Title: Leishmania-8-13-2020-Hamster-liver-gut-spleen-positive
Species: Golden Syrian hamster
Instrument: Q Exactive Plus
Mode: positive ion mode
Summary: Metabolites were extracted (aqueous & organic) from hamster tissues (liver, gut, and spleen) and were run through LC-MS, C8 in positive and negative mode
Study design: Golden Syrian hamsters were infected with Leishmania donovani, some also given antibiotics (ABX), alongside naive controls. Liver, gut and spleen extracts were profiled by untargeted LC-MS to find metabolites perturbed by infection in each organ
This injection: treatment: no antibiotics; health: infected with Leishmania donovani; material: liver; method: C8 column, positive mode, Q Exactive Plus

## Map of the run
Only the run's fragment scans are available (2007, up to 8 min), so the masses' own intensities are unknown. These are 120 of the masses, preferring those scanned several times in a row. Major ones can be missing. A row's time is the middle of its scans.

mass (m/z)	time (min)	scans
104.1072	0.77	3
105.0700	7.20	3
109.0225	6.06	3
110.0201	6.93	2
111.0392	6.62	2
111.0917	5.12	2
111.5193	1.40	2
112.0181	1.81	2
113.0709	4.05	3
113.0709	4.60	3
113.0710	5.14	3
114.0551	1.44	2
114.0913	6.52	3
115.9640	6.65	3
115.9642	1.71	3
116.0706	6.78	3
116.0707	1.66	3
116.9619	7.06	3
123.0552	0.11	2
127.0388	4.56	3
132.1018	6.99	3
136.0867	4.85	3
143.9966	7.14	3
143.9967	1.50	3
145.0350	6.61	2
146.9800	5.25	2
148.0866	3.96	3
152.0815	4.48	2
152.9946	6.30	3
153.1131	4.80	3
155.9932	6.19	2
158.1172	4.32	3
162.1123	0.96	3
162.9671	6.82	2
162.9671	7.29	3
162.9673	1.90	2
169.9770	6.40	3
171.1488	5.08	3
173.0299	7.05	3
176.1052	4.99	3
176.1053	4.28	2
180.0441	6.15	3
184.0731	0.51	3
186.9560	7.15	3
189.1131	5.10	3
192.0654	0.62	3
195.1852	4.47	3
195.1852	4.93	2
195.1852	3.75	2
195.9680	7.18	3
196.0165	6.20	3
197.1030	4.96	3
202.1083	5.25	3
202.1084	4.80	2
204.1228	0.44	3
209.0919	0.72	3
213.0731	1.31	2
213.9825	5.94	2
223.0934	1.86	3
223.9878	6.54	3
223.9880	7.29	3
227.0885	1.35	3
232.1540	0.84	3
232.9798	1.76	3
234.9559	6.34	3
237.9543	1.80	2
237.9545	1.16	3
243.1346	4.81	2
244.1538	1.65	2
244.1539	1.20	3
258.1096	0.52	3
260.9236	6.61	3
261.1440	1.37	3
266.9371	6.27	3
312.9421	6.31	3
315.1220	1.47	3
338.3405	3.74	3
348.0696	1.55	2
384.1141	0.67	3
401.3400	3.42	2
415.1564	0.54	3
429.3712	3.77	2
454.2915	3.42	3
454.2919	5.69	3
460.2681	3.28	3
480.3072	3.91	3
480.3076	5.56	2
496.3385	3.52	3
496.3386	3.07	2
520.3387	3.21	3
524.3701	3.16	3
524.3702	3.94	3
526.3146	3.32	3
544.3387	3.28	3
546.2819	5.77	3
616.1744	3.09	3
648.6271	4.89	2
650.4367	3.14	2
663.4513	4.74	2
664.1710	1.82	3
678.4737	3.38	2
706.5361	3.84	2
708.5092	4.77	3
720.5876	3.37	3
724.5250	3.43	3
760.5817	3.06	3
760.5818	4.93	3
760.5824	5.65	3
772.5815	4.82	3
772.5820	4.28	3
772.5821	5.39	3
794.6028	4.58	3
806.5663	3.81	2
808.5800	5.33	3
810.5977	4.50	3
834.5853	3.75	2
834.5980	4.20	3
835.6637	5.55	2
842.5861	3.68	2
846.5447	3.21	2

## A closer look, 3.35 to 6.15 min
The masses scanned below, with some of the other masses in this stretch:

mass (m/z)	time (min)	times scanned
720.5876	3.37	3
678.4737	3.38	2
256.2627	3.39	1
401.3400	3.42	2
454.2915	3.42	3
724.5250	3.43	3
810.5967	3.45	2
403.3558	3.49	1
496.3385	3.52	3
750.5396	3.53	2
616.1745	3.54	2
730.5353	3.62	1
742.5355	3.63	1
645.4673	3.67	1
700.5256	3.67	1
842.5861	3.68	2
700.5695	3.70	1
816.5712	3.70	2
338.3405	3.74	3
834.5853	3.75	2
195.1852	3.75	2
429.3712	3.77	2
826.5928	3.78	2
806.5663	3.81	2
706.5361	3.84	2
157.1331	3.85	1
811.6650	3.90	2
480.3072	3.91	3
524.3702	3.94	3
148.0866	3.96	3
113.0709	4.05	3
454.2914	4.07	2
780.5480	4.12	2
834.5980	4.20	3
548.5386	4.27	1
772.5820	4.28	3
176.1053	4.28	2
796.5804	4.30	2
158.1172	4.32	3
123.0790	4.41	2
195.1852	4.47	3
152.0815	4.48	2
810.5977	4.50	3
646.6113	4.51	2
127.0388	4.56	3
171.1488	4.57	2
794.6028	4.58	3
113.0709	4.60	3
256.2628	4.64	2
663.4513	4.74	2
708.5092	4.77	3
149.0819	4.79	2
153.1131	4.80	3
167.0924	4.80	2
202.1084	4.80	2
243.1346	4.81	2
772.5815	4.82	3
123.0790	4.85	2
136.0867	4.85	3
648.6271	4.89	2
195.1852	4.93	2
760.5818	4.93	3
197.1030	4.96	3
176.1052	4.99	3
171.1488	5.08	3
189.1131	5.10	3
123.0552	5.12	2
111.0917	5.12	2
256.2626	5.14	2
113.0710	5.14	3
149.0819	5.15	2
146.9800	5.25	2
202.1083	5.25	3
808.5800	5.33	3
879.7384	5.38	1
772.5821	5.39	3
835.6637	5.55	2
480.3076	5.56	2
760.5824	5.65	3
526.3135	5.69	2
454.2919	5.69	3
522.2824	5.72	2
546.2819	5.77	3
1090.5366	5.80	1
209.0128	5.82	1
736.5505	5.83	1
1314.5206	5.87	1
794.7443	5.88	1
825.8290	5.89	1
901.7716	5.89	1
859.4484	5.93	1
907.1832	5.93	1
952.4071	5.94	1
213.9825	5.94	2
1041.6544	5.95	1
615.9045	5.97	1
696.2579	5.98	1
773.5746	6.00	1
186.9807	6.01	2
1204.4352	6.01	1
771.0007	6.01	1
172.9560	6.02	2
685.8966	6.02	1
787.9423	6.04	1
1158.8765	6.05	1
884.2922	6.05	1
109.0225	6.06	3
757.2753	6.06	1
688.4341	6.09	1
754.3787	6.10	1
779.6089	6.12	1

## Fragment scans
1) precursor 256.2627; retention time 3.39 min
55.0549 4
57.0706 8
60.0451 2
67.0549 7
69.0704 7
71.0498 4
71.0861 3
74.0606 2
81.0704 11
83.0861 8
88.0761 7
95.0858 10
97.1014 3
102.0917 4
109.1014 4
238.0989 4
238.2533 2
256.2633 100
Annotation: Tentative: Palmitamide (C16H33NO, [M+H]+), C(CC)CCCCCCCCCCCCC(N)=O, or a close isomer. Shorthand FA 16:0 amide. Chain, branch and double-bond positions are not determined. Belongs to Lipids and lipid-like molecules > Fatty Acyls.
Assigned peaks:
- 55.0549 = C4H7+
- 57.0706 = C4H9+ (loss of C12H25NO)
- 67.0549 = C5H7+
- 69.0704 = C5H9+ (loss of C11H25NO)
- 71.0498 = C4H7O+ (loss of C12H27N)
- 71.0861 = C5H11+ (loss of C11H23NO)
- 74.0606 = C3H8NO+ (loss of C13H26)
- 81.0704 = C6H9+
- 83.0861 = C6H11+ (loss of C10H23NO)
- 88.0761 = C4H10NO+ (loss of C12H24)
- 95.0858 = C7H11+
- 97.1014 = C7H13+ (loss of C9H21NO)
- 102.0917 = C5H12NO+ (loss of C11H22)
- 256.2633 = precursor

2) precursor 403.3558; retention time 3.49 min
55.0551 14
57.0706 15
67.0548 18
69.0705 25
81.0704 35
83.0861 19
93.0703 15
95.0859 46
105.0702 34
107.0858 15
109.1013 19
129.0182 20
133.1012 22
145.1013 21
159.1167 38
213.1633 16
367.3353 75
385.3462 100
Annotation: Ion formula probably C27H47O2+.
Assigned peaks:
- 55.0551 = C4H7+
- 57.0706 = C4H9+
- 67.0548 = C5H7+
- 69.0705 = C5H9+
- 81.0704 = C6H9+
- 83.0861 = C6H11+
- 93.0703 = C7H9+
- 95.0859 = C7H11+
- 105.0702 = C8H9+
- 107.0858 = C8H11+
- 109.1013 = C8H13+
- 133.1012 = C10H13+
- 145.1013 = C11H13+
- 159.1167 = C12H15+
- 213.1633 = C16H21+
- 367.3353 = C27H43+ (loss of 2 H2O)
- 385.3462 = C27H45O+ (loss of H2O)
Possible structures for C27H46O2 [M+H]+ (probability):
- 7alpha-Hydroxycholesterol, CC(C)CCCC(C)C1CCC2C3C(O)C=C4CC(O)CCC4(C)C3CCC12C (0.27)
- CC(C)CCCC(C)C1CCC2(O)C3CC=C4CC(O)CCC4(C)C3CCC12C (0.13)
- 5Alpha-Cholestan-3Beta-Ol-6-One, CC(C)CCCC(C)C1CCC2C3CC(=O)C4CC(O)CCC4(C)C3CCC12C (0.08)
- CCCCCCCCC1CCC2C3CC(=O)C4CC(O)CCC4(C)C3CCC12C (0.05)
- 5a-hydroxy-6-ketocholestane, CC(C)CCCC(C)C1CCC2C3CC(=O)C4(O)CCCCC4(C)C3CCC12C (0.03)
- none of these (0.44)

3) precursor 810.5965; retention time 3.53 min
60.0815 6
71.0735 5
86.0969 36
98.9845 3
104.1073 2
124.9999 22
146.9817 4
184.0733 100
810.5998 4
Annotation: Ion C46H85NO8P+, likely [M+H]+ of C46H84NO8P; structure open. Class: Glycerophospholipids.
Assigned peaks:
- 60.0815 = C3H10N+
- 86.0969 = C5H12N+
- 124.9999 = C2H6O4P+
- 184.0733 = C5H15NO4P+
- 810.5998 = precursor

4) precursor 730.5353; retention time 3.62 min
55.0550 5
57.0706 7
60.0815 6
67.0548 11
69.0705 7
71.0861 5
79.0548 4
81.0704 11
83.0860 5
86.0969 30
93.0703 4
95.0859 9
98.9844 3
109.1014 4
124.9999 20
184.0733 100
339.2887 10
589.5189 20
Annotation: Composition C40H77NO8P+; not identified further. Class: Glycerophospholipids.
Assigned peaks:
- 55.0550 = C4H7+
- 57.0706 = C4H9+
- 60.0815 = C3H10N+
- 67.0548 = C5H7+
- 69.0705 = C5H9+
- 71.0861 = C5H11+
- 81.0704 = C6H9+
- 83.0860 = C6H11+
- 86.0969 = C5H12N+
- 95.0859 = C7H11+
- 124.9999 = C2H6O4P+
- 184.0733 = C5H15NO4P+
- 339.2887 = C21H39O3+
- 589.5189 = C38H69O4+ (loss of C2H8NO4P)

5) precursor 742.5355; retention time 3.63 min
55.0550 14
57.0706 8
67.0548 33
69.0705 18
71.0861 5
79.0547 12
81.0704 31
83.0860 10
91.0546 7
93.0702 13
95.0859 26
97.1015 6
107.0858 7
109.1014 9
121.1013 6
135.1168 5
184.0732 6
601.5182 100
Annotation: Composition C41H77NO8P+; not identified further. Class: Glycerophospholipids.
Assigned peaks:
- 55.0550 = C4H7+
- 57.0706 = C4H9+
- 67.0548 = C5H7+
- 69.0705 = C5H9+
- 71.0861 = C5H11+
- 79.0547 = C6H7+
- 81.0704 = C6H9+
- 83.0860 = C6H11+
- 91.0546 = C7H7+
- 93.0702 = C7H9+
- 95.0859 = C7H11+
- 97.1015 = C7H13+
- 107.0858 = C8H11+
- 109.1014 = C8H13+
- 121.1013 = C9H13+
- 135.1168 = C10H15+
- 184.0732 = C5H15NO4P+
- 601.5182 = C39H69O4+ (loss of C2H8NO4P)

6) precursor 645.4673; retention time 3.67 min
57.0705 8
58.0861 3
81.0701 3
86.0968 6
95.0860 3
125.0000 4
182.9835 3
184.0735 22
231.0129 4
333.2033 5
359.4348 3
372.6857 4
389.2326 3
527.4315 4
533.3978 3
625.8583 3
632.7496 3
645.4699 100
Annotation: Fragments with one fitting formula: 95.0860 C7H11+, 86.0968 C5H12N+, 81.0701 C6H9+, 57.0705 C4H9+.

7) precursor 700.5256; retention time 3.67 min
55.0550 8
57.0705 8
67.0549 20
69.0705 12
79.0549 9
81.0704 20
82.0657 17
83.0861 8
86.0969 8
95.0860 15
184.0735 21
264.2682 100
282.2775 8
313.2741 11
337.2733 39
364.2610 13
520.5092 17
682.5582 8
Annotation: Composition C39H75NO7P+; not identified further. Class: Glycerophospholipids.
Assigned peaks:
- 55.0550 = C4H7+
- 57.0705 = C4H9+
- 67.0549 = C5H7+
- 69.0705 = C5H9+
- 79.0549 = C6H7+
- 81.0704 = C6H9+
- 82.0657 = C5H8N+
- 83.0861 = C6H11+
- 86.0969 = C5H12N+
- 95.0860 = C7H11+
- 184.0735 = C5H15NO4P+
- 264.2682 = C18H34N+
- 313.2741 = C19H37O3+
- 337.2733 = C21H37O3+
- 364.2610 = C18H39NO4P+
- 520.5092 = C34H66NO2+ (loss of C5H9O5P)

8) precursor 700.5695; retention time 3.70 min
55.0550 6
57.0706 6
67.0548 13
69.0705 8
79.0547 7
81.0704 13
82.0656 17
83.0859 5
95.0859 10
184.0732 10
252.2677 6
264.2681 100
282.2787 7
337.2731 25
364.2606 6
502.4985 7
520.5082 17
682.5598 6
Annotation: HexCer 18:1;O2/16:0, C40H77NO8, [M+H]+; hexosylceramide by its class-specific fragments.
Assigned peaks:
- 55.0550 = C4H7+
- 57.0706 = C4H9+
- 67.0548 = C5H7+
- 69.0705 = C5H9+
- 79.0547 = C6H7+
- 81.0704 = C6H9+
- 82.0656 = C5H8N+
- 83.0859 = C6H11+
- 95.0859 = C7H11+
- 264.2681 = C18H34N+
- 282.2787 = C18H36NO+
- 337.2731 = C21H37O3+
- 502.4985 = C34H64NO+ (loss of C6H14O7)
- 520.5082 = C34H66NO2+ (loss of C6H12O6)

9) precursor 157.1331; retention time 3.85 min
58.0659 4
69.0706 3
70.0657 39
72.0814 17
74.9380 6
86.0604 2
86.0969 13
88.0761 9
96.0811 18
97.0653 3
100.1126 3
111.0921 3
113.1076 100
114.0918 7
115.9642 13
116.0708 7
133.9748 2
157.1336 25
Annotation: Composition C8H17N2O+; not identified further.
Assigned peaks:
- 70.0657 = C4H8N+ (loss of C4H9NO)
- 72.0814 = C4H10N+ (loss of C4H7NO)
- 86.0969 = C5H12N+ (loss of C3H5NO)
- 88.0761 = C4H10NO+ (loss of C4H7N)
- 96.0811 = C6H10N+ (loss of C2H7NO)
- 113.1076 = C6H13N2+ (loss of C2H4O)
- 114.0918 = C6H12NO+ (loss of C2H5N)
- 157.1336 = precursor

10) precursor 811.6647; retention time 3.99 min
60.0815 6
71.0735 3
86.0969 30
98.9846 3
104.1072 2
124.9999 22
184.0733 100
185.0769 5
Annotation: Lipid: SM 42:3;O2 (C47H91N2O6P, [M+H]+).
Assigned peaks:
- 60.0815 = C3H10N+
- 86.0969 = C5H12N+
- 124.9999 = C2H6O4P+
- 184.0733 = C5H15NO4P+

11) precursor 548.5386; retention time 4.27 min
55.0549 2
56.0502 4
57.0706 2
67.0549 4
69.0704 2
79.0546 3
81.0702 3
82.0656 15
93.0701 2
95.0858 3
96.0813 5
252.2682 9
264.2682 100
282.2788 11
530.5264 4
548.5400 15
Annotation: ceramide; Cer 18:1;O2/18:0; C36H71NO3; [M+H-H2O]+.
Assigned peaks:
- 56.0502 = C3H6N+
- 82.0656 = C5H8N+
- 96.0813 = C6H10N+
- 252.2682 = C17H34N+
- 264.2682 = C18H34N+
- 282.2788 = C18H36NO+
- 548.5400 = precursor

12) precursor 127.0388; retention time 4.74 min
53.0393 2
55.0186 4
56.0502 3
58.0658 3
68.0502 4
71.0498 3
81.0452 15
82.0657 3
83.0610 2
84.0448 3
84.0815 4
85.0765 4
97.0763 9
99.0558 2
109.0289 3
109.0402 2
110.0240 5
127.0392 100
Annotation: Neutral losses: H2O to 109.0289, C2H2O3 to 53.0393. Fragments with one fitting formula: 109.0289 C6H5O2+, 81.0452 C4H5N2+, 71.0498 C4H7O+, 55.0186 C3H3O+, 53.0393 C4H5+.

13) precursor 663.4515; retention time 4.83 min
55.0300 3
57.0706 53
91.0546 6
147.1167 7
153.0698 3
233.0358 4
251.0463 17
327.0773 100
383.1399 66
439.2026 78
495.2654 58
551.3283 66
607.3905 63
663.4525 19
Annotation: Ranked ion formulas (unconfirmed): C44H59N2O3+ 0.10. Neutral losses: C4H8 to 607.3905. Fragments with one fitting formula: 147.1167 C11H15+, 91.0546 C7H7+, 57.0706 C4H9+.

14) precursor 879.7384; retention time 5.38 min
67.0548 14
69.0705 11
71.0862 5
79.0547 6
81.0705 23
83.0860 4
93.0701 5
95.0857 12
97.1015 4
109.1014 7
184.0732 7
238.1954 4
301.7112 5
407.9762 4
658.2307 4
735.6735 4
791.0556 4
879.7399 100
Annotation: Ion C55H100NaO6+, likely [M+Na]+ of C55H100O6; structure open. Class: Glycerolipids. A better scan would help confirm this.
Assigned peaks:
- 67.0548 = C5H7+
- 69.0705 = C5H9+
- 71.0862 = C5H11+
- 79.0547 = C6H7+
- 81.0705 = C6H9+
- 83.0860 = C6H11+
- 93.0701 = C7H9+
- 95.0857 = C7H11+
- 97.1015 = C7H13+
- 109.1014 = C8H13+
- 879.7399 = precursor

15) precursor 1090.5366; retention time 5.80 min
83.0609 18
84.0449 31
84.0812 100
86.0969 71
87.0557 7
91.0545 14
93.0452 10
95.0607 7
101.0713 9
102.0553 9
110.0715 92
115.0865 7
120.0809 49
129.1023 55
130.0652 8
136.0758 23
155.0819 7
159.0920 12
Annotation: Fragments with one fitting formula: 159.0920 C10H11N2+, 155.0819 C7H11N2O2+, 130.0652 C9H8N+, 120.0809 C8H10N+, 115.0865 C5H11N2O+, 110.0715 C5H8N3+, 102.0553 C4H8NO2+, 101.0713 C4H9N2O+, 95.0607 C5H7N2+, 93.0452 C5H5N2+, 91.0545 C7H7+, 87.0557 C3H7N2O+, 86.0969 C5H12N+, 84.0812 C5H10N+, 84.0449 C4H6NO+, 83.0609 C4H7N2+.

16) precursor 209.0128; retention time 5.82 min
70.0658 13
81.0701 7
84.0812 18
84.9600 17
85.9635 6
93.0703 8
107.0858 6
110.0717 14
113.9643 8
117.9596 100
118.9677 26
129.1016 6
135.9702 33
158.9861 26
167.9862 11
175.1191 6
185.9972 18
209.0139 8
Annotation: Likely iron adduct ion: FeC8H11NO2+.

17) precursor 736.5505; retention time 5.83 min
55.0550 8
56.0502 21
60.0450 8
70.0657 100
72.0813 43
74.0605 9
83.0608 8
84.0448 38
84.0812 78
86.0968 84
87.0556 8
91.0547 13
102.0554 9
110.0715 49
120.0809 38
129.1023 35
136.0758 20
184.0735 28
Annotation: Fragments with one fitting formula: 120.0809 C8H10N+, 110.0715 C5H8N3+, 102.0554 C4H8NO2+, 91.0547 C7H7+, 87.0556 C3H7N2O+, 86.0968 C5H12N+, 84.0812 C5H10N+, 84.0448 C4H6NO+, 83.0608 C4H7N2+, 74.0605 C3H8NO+, 72.0813 C4H10N+, 70.0657 C4H8N+, 60.0450 C2H6NO+, 56.0502 C3H6N+, 55.0550 C4H7+.

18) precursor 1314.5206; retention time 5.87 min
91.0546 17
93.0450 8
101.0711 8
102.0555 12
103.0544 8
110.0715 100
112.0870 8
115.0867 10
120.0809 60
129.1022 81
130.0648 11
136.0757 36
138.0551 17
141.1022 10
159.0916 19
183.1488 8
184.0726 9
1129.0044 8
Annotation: Fragments with one fitting formula: 159.0916 C10H11N2+, 130.0648 C9H8N+, 120.0809 C8H10N+, 115.0867 C5H11N2O+, 112.0870 C5H10N3+, 110.0715 C5H8N3+, 103.0544 C8H7+, 102.0555 C4H8NO2+, 101.0711 C4H9N2O+, 93.0450 C5H5N2+, 91.0546 C7H7+.

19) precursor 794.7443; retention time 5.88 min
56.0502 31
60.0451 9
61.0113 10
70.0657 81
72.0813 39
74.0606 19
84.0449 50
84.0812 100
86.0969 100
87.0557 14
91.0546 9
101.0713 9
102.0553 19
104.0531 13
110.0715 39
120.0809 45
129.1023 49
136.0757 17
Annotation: Fragments with one fitting formula: 120.0809 C8H10N+, 110.0715 C5H8N3+, 102.0553 C4H8NO2+, 101.0713 C4H9N2O+, 91.0546 C7H7+, 87.0557 C3H7N2O+, 86.0969 C5H12N+, 84.0812 C5H10N+, 84.0449 C4H6NO+, 74.0606 C3H8NO+, 72.0813 C4H10N+, 70.0657 C4H8N+, 60.0451 C2H6NO+, 56.0502 C3H6N+.

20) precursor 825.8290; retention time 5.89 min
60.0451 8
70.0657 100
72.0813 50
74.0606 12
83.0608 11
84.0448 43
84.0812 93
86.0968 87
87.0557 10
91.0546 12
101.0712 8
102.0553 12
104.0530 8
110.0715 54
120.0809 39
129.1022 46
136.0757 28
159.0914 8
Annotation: Fragments with one fitting formula: 159.0914 C10H11N2+, 120.0809 C8H10N+, 110.0715 C5H8N3+, 102.0553 C4H8NO2+, 101.0712 C4H9N2O+, 91.0546 C7H7+, 87.0557 C3H7N2O+, 86.0968 C5H12N+, 84.0812 C5H10N+, 84.0448 C4H6NO+, 83.0608 C4H7N2+, 74.0606 C3H8NO+, 72.0813 C4H10N+, 70.0657 C4H8N+, 60.0451 C2H6NO+.

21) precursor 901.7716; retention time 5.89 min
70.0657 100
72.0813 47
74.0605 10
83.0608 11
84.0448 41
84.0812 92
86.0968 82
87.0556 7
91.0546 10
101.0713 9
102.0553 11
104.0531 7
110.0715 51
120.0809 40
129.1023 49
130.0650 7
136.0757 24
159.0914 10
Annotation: Fragments with one fitting formula: 159.0914 C10H11N2+, 130.0650 C9H8N+, 120.0809 C8H10N+, 110.0715 C5H8N3+, 102.0553 C4H8NO2+, 101.0713 C4H9N2O+, 91.0546 C7H7+, 87.0556 C3H7N2O+, 86.0968 C5H12N+, 84.0812 C5H10N+, 84.0448 C4H6NO+, 83.0608 C4H7N2+, 74.0605 C3H8NO+, 72.0813 C4H10N+, 70.0657 C4H8N+.

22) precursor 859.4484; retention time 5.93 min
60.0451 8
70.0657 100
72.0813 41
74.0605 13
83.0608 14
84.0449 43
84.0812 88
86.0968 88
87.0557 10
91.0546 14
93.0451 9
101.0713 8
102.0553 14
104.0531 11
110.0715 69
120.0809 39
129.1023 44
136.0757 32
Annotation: Fragments with one fitting formula: 120.0809 C8H10N+, 110.0715 C5H8N3+, 102.0553 C4H8NO2+, 101.0713 C4H9N2O+, 93.0451 C5H5N2+, 91.0546 C7H7+, 87.0557 C3H7N2O+, 86.0968 C5H12N+, 84.0812 C5H10N+, 84.0449 C4H6NO+, 83.0608 C4H7N2+, 74.0605 C3H8NO+, 72.0813 C4H10N+, 70.0657 C4H8N+, 60.0451 C2H6NO+.

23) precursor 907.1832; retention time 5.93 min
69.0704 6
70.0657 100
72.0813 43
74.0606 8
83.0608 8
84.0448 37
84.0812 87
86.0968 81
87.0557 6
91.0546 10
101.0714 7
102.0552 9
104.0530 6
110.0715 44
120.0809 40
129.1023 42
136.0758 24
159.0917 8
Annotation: Fragments with one fitting formula: 159.0917 C10H11N2+, 120.0809 C8H10N+, 110.0715 C5H8N3+, 102.0552 C4H8NO2+, 101.0714 C4H9N2O+, 91.0546 C7H7+, 87.0557 C3H7N2O+, 86.0968 C5H12N+, 84.0812 C5H10N+, 84.0448 C4H6NO+, 83.0608 C4H7N2+, 74.0606 C3H8NO+, 72.0813 C4H10N+, 70.0657 C4H8N+, 69.0704 C5H9+.

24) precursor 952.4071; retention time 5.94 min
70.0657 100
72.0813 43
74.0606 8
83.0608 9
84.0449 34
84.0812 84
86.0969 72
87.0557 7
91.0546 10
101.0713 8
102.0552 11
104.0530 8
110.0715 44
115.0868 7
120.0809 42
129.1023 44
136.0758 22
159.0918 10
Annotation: Fragments with one fitting formula: 159.0918 C10H11N2+, 120.0809 C8H10N+, 115.0868 C5H11N2O+, 110.0715 C5H8N3+, 102.0552 C4H8NO2+, 101.0713 C4H9N2O+, 91.0546 C7H7+, 87.0557 C3H7N2O+, 86.0969 C5H12N+, 84.0812 C5H10N+, 84.0449 C4H6NO+, 83.0608 C4H7N2+, 74.0606 C3H8NO+, 72.0813 C4H10N+, 70.0657 C4H8N+.

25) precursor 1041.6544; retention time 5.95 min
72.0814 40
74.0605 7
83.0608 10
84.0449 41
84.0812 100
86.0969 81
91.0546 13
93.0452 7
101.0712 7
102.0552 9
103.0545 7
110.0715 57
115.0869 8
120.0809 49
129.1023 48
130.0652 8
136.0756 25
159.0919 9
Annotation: Fragments with one fitting formula: 159.0919 C10H11N2+, 130.0652 C9H8N+, 120.0809 C8H10N+, 115.0869 C5H11N2O+, 110.0715 C5H8N3+, 103.0545 C8H7+, 102.0552 C4H8NO2+, 101.0712 C4H9N2O+, 93.0452 C5H5N2+, 91.0546 C7H7+, 86.0969 C5H12N+, 84.0812 C5H10N+, 84.0449 C4H6NO+, 83.0608 C4H7N2+, 74.0605 C3H8NO+, 72.0814 C4H10N+.

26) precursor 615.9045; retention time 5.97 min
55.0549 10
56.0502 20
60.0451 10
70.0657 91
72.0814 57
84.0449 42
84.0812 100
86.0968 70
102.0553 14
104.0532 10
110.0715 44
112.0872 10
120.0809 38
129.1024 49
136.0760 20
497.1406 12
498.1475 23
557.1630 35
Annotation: Fragments with one fitting formula: 136.0760 C8H10NO+, 120.0809 C8H10N+, 112.0872 C5H10N3+, 110.0715 C5H8N3+, 102.0553 C4H8NO2+, 86.0968 C5H12N+, 84.0812 C5H10N+, 84.0449 C4H6NO+, 72.0814 C4H10N+, 70.0657 C4H8N+, 60.0451 C2H6NO+, 56.0502 C3H6N+, 55.0549 C4H7+.

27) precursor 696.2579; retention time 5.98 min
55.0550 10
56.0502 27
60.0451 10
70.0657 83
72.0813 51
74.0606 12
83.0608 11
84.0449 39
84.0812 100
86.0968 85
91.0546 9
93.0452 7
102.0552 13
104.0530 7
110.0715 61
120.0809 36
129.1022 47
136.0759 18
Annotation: Fragments with one fitting formula: 120.0809 C8H10N+, 110.0715 C5H8N3+, 102.0552 C4H8NO2+, 93.0452 C5H5N2+, 91.0546 C7H7+, 86.0968 C5H12N+, 84.0812 C5H10N+, 84.0449 C4H6NO+, 83.0608 C4H7N2+, 74.0606 C3H8NO+, 72.0813 C4H10N+, 70.0657 C4H8N+, 60.0451 C2H6NO+, 56.0502 C3H6N+, 55.0550 C4H7+.

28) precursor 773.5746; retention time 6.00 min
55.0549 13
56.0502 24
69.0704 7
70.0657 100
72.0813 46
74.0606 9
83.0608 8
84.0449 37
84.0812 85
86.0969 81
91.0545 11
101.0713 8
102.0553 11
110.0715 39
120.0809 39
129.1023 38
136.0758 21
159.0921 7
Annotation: Fragments with one fitting formula: 159.0921 C10H11N2+, 120.0809 C8H10N+, 110.0715 C5H8N3+, 102.0553 C4H8NO2+, 101.0713 C4H9N2O+, 91.0545 C7H7+, 86.0969 C5H12N+, 84.0812 C5H10N+, 84.0449 C4H6NO+, 83.0608 C4H7N2+, 74.0606 C3H8NO+, 72.0813 C4H10N+, 70.0657 C4H8N+, 69.0704 C5H9+, 56.0502 C3H6N+, 55.0549 C4H7+.

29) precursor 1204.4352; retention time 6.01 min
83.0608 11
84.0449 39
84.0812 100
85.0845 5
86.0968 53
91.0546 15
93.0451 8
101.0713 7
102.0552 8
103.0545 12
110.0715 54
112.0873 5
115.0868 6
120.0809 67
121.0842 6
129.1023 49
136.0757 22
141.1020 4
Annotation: Fragments with one fitting formula: 120.0809 C8H10N+, 115.0868 C5H11N2O+, 110.0715 C5H8N3+, 103.0545 C8H7+, 102.0552 C4H8NO2+, 101.0713 C4H9N2O+, 93.0451 C5H5N2+, 91.0546 C7H7+, 86.0968 C5H12N+, 84.0812 C5H10N+, 84.0449 C4H6NO+, 83.0608 C4H7N2+.

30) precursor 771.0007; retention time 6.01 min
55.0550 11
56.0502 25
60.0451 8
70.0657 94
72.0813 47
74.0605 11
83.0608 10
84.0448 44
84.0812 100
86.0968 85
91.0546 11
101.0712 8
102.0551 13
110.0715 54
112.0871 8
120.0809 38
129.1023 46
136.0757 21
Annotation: Fragments with one fitting formula: 120.0809 C8H10N+, 112.0871 C5H10N3+, 110.0715 C5H8N3+, 102.0551 C4H8NO2+, 101.0712 C4H9N2O+, 91.0546 C7H7+, 86.0968 C5H12N+, 84.0812 C5H10N+, 84.0448 C4H6NO+, 83.0608 C4H7N2+, 74.0605 C3H8NO+, 72.0813 C4H10N+, 70.0657 C4H8N+, 60.0451 C2H6NO+, 56.0502 C3H6N+, 55.0550 C4H7+.

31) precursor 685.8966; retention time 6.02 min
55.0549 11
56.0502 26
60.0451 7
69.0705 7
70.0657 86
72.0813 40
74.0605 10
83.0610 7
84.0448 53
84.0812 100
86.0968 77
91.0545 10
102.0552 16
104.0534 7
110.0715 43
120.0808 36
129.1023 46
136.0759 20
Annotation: Fragments with one fitting formula: 120.0808 C8H10N+, 110.0715 C5H8N3+, 102.0552 C4H8NO2+, 91.0545 C7H7+, 86.0968 C5H12N+, 84.0812 C5H10N+, 84.0448 C4H6NO+, 83.0610 C4H7N2+, 74.0605 C3H8NO+, 72.0813 C4H10N+, 70.0657 C4H8N+, 69.0705 C5H9+, 60.0451 C2H6NO+, 56.0502 C3H6N+, 55.0549 C4H7+.

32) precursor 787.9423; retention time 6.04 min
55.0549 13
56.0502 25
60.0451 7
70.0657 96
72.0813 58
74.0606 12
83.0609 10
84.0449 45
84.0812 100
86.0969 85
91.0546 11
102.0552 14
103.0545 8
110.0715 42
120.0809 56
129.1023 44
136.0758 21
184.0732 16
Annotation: Fragments with one fitting formula: 120.0809 C8H10N+, 110.0715 C5H8N3+, 103.0545 C8H7+, 102.0552 C4H8NO2+, 91.0546 C7H7+, 86.0969 C5H12N+, 84.0812 C5H10N+, 84.0449 C4H6NO+, 83.0609 C4H7N2+, 74.0606 C3H8NO+, 72.0813 C4H10N+, 70.0657 C4H8N+, 60.0451 C2H6NO+, 56.0502 C3H6N+, 55.0549 C4H7+.

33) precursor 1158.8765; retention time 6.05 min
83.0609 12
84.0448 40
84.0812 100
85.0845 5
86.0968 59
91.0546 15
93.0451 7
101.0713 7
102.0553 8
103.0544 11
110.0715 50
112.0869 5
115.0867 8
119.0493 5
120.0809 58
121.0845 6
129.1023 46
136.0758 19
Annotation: Fragments with one fitting formula: 120.0809 C8H10N+, 115.0867 C5H11N2O+, 112.0869 C5H10N3+, 110.0715 C5H8N3+, 103.0544 C8H7+, 102.0553 C4H8NO2+, 101.0713 C4H9N2O+, 93.0451 C5H5N2+, 91.0546 C7H7+, 86.0968 C5H12N+, 84.0812 C5H10N+, 84.0448 C4H6NO+, 83.0609 C4H7N2+.

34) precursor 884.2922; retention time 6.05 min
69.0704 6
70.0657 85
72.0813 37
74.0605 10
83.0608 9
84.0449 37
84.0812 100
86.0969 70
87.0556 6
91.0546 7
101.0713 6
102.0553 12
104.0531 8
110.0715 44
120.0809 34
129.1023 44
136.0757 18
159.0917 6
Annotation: Fragments with one fitting formula: 159.0917 C10H11N2+, 120.0809 C8H10N+, 110.0715 C5H8N3+, 102.0553 C4H8NO2+, 101.0713 C4H9N2O+, 91.0546 C7H7+, 87.0556 C3H7N2O+, 86.0969 C5H12N+, 84.0812 C5H10N+, 84.0449 C4H6NO+, 83.0608 C4H7N2+, 74.0605 C3H8NO+, 72.0813 C4H10N+, 70.0657 C4H8N+, 69.0704 C5H9+.

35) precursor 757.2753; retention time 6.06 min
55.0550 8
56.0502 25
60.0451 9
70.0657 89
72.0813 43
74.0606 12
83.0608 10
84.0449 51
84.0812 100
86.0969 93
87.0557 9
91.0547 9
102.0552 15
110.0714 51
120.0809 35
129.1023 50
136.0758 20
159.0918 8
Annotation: Ranked ion formulas (unconfirmed): C32H45N4O17+ 0.11. Fragments with one fitting formula: 159.0918 C10H11N2+, 120.0809 C8H10N+, 110.0714 C5H8N3+, 102.0552 C4H8NO2+, 91.0547 C7H7+, 87.0557 C3H7N2O+, 86.0969 C5H12N+, 84.0812 C5H10N+, 84.0449 C4H6NO+, 83.0608 C4H7N2+, 74.0606 C3H8NO+, 72.0813 C4H10N+, 70.0657 C4H8N+, 60.0451 C2H6NO+, 56.0502 C3H6N+, 55.0550 C4H7+.

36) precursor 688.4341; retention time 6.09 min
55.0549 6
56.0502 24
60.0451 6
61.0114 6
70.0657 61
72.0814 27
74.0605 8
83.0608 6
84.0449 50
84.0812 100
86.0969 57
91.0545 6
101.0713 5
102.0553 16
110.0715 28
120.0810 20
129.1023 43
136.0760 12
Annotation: Fragments with one fitting formula: 136.0760 C8H10NO+, 120.0810 C8H10N+, 110.0715 C5H8N3+, 102.0553 C4H8NO2+, 101.0713 C4H9N2O+, 91.0545 C7H7+, 86.0969 C5H12N+, 84.0812 C5H10N+, 84.0449 C4H6NO+, 83.0608 C4H7N2+, 74.0605 C3H8NO+, 72.0814 C4H10N+, 70.0657 C4H8N+, 60.0451 C2H6NO+, 56.0502 C3H6N+, 55.0549 C4H7+.

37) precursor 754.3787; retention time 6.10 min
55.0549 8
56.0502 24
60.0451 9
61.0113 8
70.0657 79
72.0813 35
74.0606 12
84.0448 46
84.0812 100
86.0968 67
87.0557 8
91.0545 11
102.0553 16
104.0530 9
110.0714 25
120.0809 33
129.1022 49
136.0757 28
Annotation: Fragments with one fitting formula: 120.0809 C8H10N+, 110.0714 C5H8N3+, 102.0553 C4H8NO2+, 91.0545 C7H7+, 87.0557 C3H7N2O+, 86.0968 C5H12N+, 84.0812 C5H10N+, 84.0448 C4H6NO+, 74.0606 C3H8NO+, 72.0813 C4H10N+, 70.0657 C4H8N+, 60.0451 C2H6NO+, 56.0502 C3H6N+, 55.0549 C4H7+.

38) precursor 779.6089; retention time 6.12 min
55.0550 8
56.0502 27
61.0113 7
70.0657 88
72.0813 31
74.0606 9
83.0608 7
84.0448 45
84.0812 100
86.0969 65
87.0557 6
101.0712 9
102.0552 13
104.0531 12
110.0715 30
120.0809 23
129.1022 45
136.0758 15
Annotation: Fragments with one fitting formula: 120.0809 C8H10N+, 110.0715 C5H8N3+, 102.0552 C4H8NO2+, 101.0712 C4H9N2O+, 87.0557 C3H7N2O+, 86.0969 C5H12N+, 84.0812 C5H10N+, 84.0448 C4H6NO+, 83.0608 C4H7N2+, 74.0606 C3H8NO+, 72.0813 C4H10N+, 70.0657 C4H8N+, 56.0502 C3H6N+, 55.0550 C4H7+.

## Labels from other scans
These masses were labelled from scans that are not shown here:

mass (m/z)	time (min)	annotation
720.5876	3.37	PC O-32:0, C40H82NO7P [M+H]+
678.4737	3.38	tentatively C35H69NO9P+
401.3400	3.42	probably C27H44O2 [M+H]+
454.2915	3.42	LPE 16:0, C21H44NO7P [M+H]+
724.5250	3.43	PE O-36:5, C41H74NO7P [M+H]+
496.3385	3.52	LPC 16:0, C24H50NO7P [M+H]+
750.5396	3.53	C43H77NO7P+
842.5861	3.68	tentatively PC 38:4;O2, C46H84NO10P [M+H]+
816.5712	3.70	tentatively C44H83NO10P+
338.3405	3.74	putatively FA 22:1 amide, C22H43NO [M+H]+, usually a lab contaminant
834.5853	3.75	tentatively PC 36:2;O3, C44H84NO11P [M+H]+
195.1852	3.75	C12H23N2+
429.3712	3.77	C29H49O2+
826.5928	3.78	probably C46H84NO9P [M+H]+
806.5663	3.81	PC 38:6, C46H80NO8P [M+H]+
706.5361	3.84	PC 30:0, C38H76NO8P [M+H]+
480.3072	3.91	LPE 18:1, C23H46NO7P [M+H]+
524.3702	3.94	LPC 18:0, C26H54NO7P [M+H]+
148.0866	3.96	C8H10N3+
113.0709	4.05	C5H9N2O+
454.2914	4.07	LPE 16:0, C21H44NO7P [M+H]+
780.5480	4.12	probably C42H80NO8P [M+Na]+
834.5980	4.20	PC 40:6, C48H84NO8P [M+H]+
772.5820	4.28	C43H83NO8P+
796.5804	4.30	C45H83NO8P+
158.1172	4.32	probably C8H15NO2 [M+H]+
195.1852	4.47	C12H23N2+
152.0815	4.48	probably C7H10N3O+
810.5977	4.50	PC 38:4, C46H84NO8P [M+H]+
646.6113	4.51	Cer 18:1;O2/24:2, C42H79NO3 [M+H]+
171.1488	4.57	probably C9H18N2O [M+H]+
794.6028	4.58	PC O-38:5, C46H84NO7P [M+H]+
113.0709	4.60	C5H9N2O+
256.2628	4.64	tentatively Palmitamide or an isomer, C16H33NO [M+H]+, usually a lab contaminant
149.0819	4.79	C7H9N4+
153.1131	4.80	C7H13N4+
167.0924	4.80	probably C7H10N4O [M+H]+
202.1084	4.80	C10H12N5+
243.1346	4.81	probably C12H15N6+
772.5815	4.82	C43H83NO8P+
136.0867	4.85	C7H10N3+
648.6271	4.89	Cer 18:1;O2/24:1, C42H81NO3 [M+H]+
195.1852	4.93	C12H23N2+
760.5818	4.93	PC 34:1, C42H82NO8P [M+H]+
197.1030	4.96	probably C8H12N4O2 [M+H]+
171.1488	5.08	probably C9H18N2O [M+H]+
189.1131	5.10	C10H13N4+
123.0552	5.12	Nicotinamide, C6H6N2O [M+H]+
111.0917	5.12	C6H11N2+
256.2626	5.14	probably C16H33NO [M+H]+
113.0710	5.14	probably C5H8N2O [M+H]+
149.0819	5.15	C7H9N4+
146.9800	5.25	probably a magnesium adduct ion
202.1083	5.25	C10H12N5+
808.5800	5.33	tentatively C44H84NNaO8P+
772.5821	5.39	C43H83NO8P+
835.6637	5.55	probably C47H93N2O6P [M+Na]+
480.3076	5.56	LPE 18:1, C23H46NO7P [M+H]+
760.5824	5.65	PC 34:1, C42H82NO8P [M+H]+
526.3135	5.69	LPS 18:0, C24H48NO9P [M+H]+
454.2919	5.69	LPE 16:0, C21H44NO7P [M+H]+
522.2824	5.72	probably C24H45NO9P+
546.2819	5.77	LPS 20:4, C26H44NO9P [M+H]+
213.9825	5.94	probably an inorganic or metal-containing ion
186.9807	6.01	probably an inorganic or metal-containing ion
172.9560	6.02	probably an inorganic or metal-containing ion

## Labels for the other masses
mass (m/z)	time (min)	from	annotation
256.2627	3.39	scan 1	tentatively Palmitamide or an isomer, C16H33NO [M+H]+, usually a lab contaminant
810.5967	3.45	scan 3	probably C46H84NO8P [M+H]+
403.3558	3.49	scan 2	tentatively C27H47O2+
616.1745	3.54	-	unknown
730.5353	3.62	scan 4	C40H77NO8P+
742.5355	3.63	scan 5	C41H77NO8P+
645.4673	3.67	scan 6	unknown
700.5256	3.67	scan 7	C39H75NO7P+
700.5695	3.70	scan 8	HexCer 18:1;O2/16:0, C40H77NO8 [M+H]+
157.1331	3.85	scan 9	C8H17N2O+
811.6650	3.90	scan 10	SM 42:3;O2, C47H91N2O6P [M+H]+
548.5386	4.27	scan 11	Cer 18:1;O2/18:0, C36H71NO3 [M+H-H2O]+
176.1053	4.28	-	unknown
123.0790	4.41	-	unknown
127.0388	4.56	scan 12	unknown
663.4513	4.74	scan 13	unknown
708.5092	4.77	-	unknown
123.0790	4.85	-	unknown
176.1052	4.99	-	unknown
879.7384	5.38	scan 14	probably C55H100O6 [M+Na]+
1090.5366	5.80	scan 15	unknown
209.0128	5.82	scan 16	probably an iron adduct ion
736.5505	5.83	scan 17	unknown
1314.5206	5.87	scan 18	unknown
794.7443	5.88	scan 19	unknown
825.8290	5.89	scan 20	unknown
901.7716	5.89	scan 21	unknown
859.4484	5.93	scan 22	unknown
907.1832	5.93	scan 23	unknown
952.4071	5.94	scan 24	unknown
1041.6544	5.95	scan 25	unknown
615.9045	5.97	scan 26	unknown
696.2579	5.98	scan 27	unknown
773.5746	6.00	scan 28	unknown
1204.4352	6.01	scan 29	unknown
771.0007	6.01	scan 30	unknown
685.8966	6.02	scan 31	unknown
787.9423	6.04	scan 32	unknown
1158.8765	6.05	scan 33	unknown
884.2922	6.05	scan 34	unknown
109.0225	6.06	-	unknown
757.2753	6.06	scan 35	unknown
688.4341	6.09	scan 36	unknown
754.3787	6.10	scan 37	unknown
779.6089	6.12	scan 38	unknown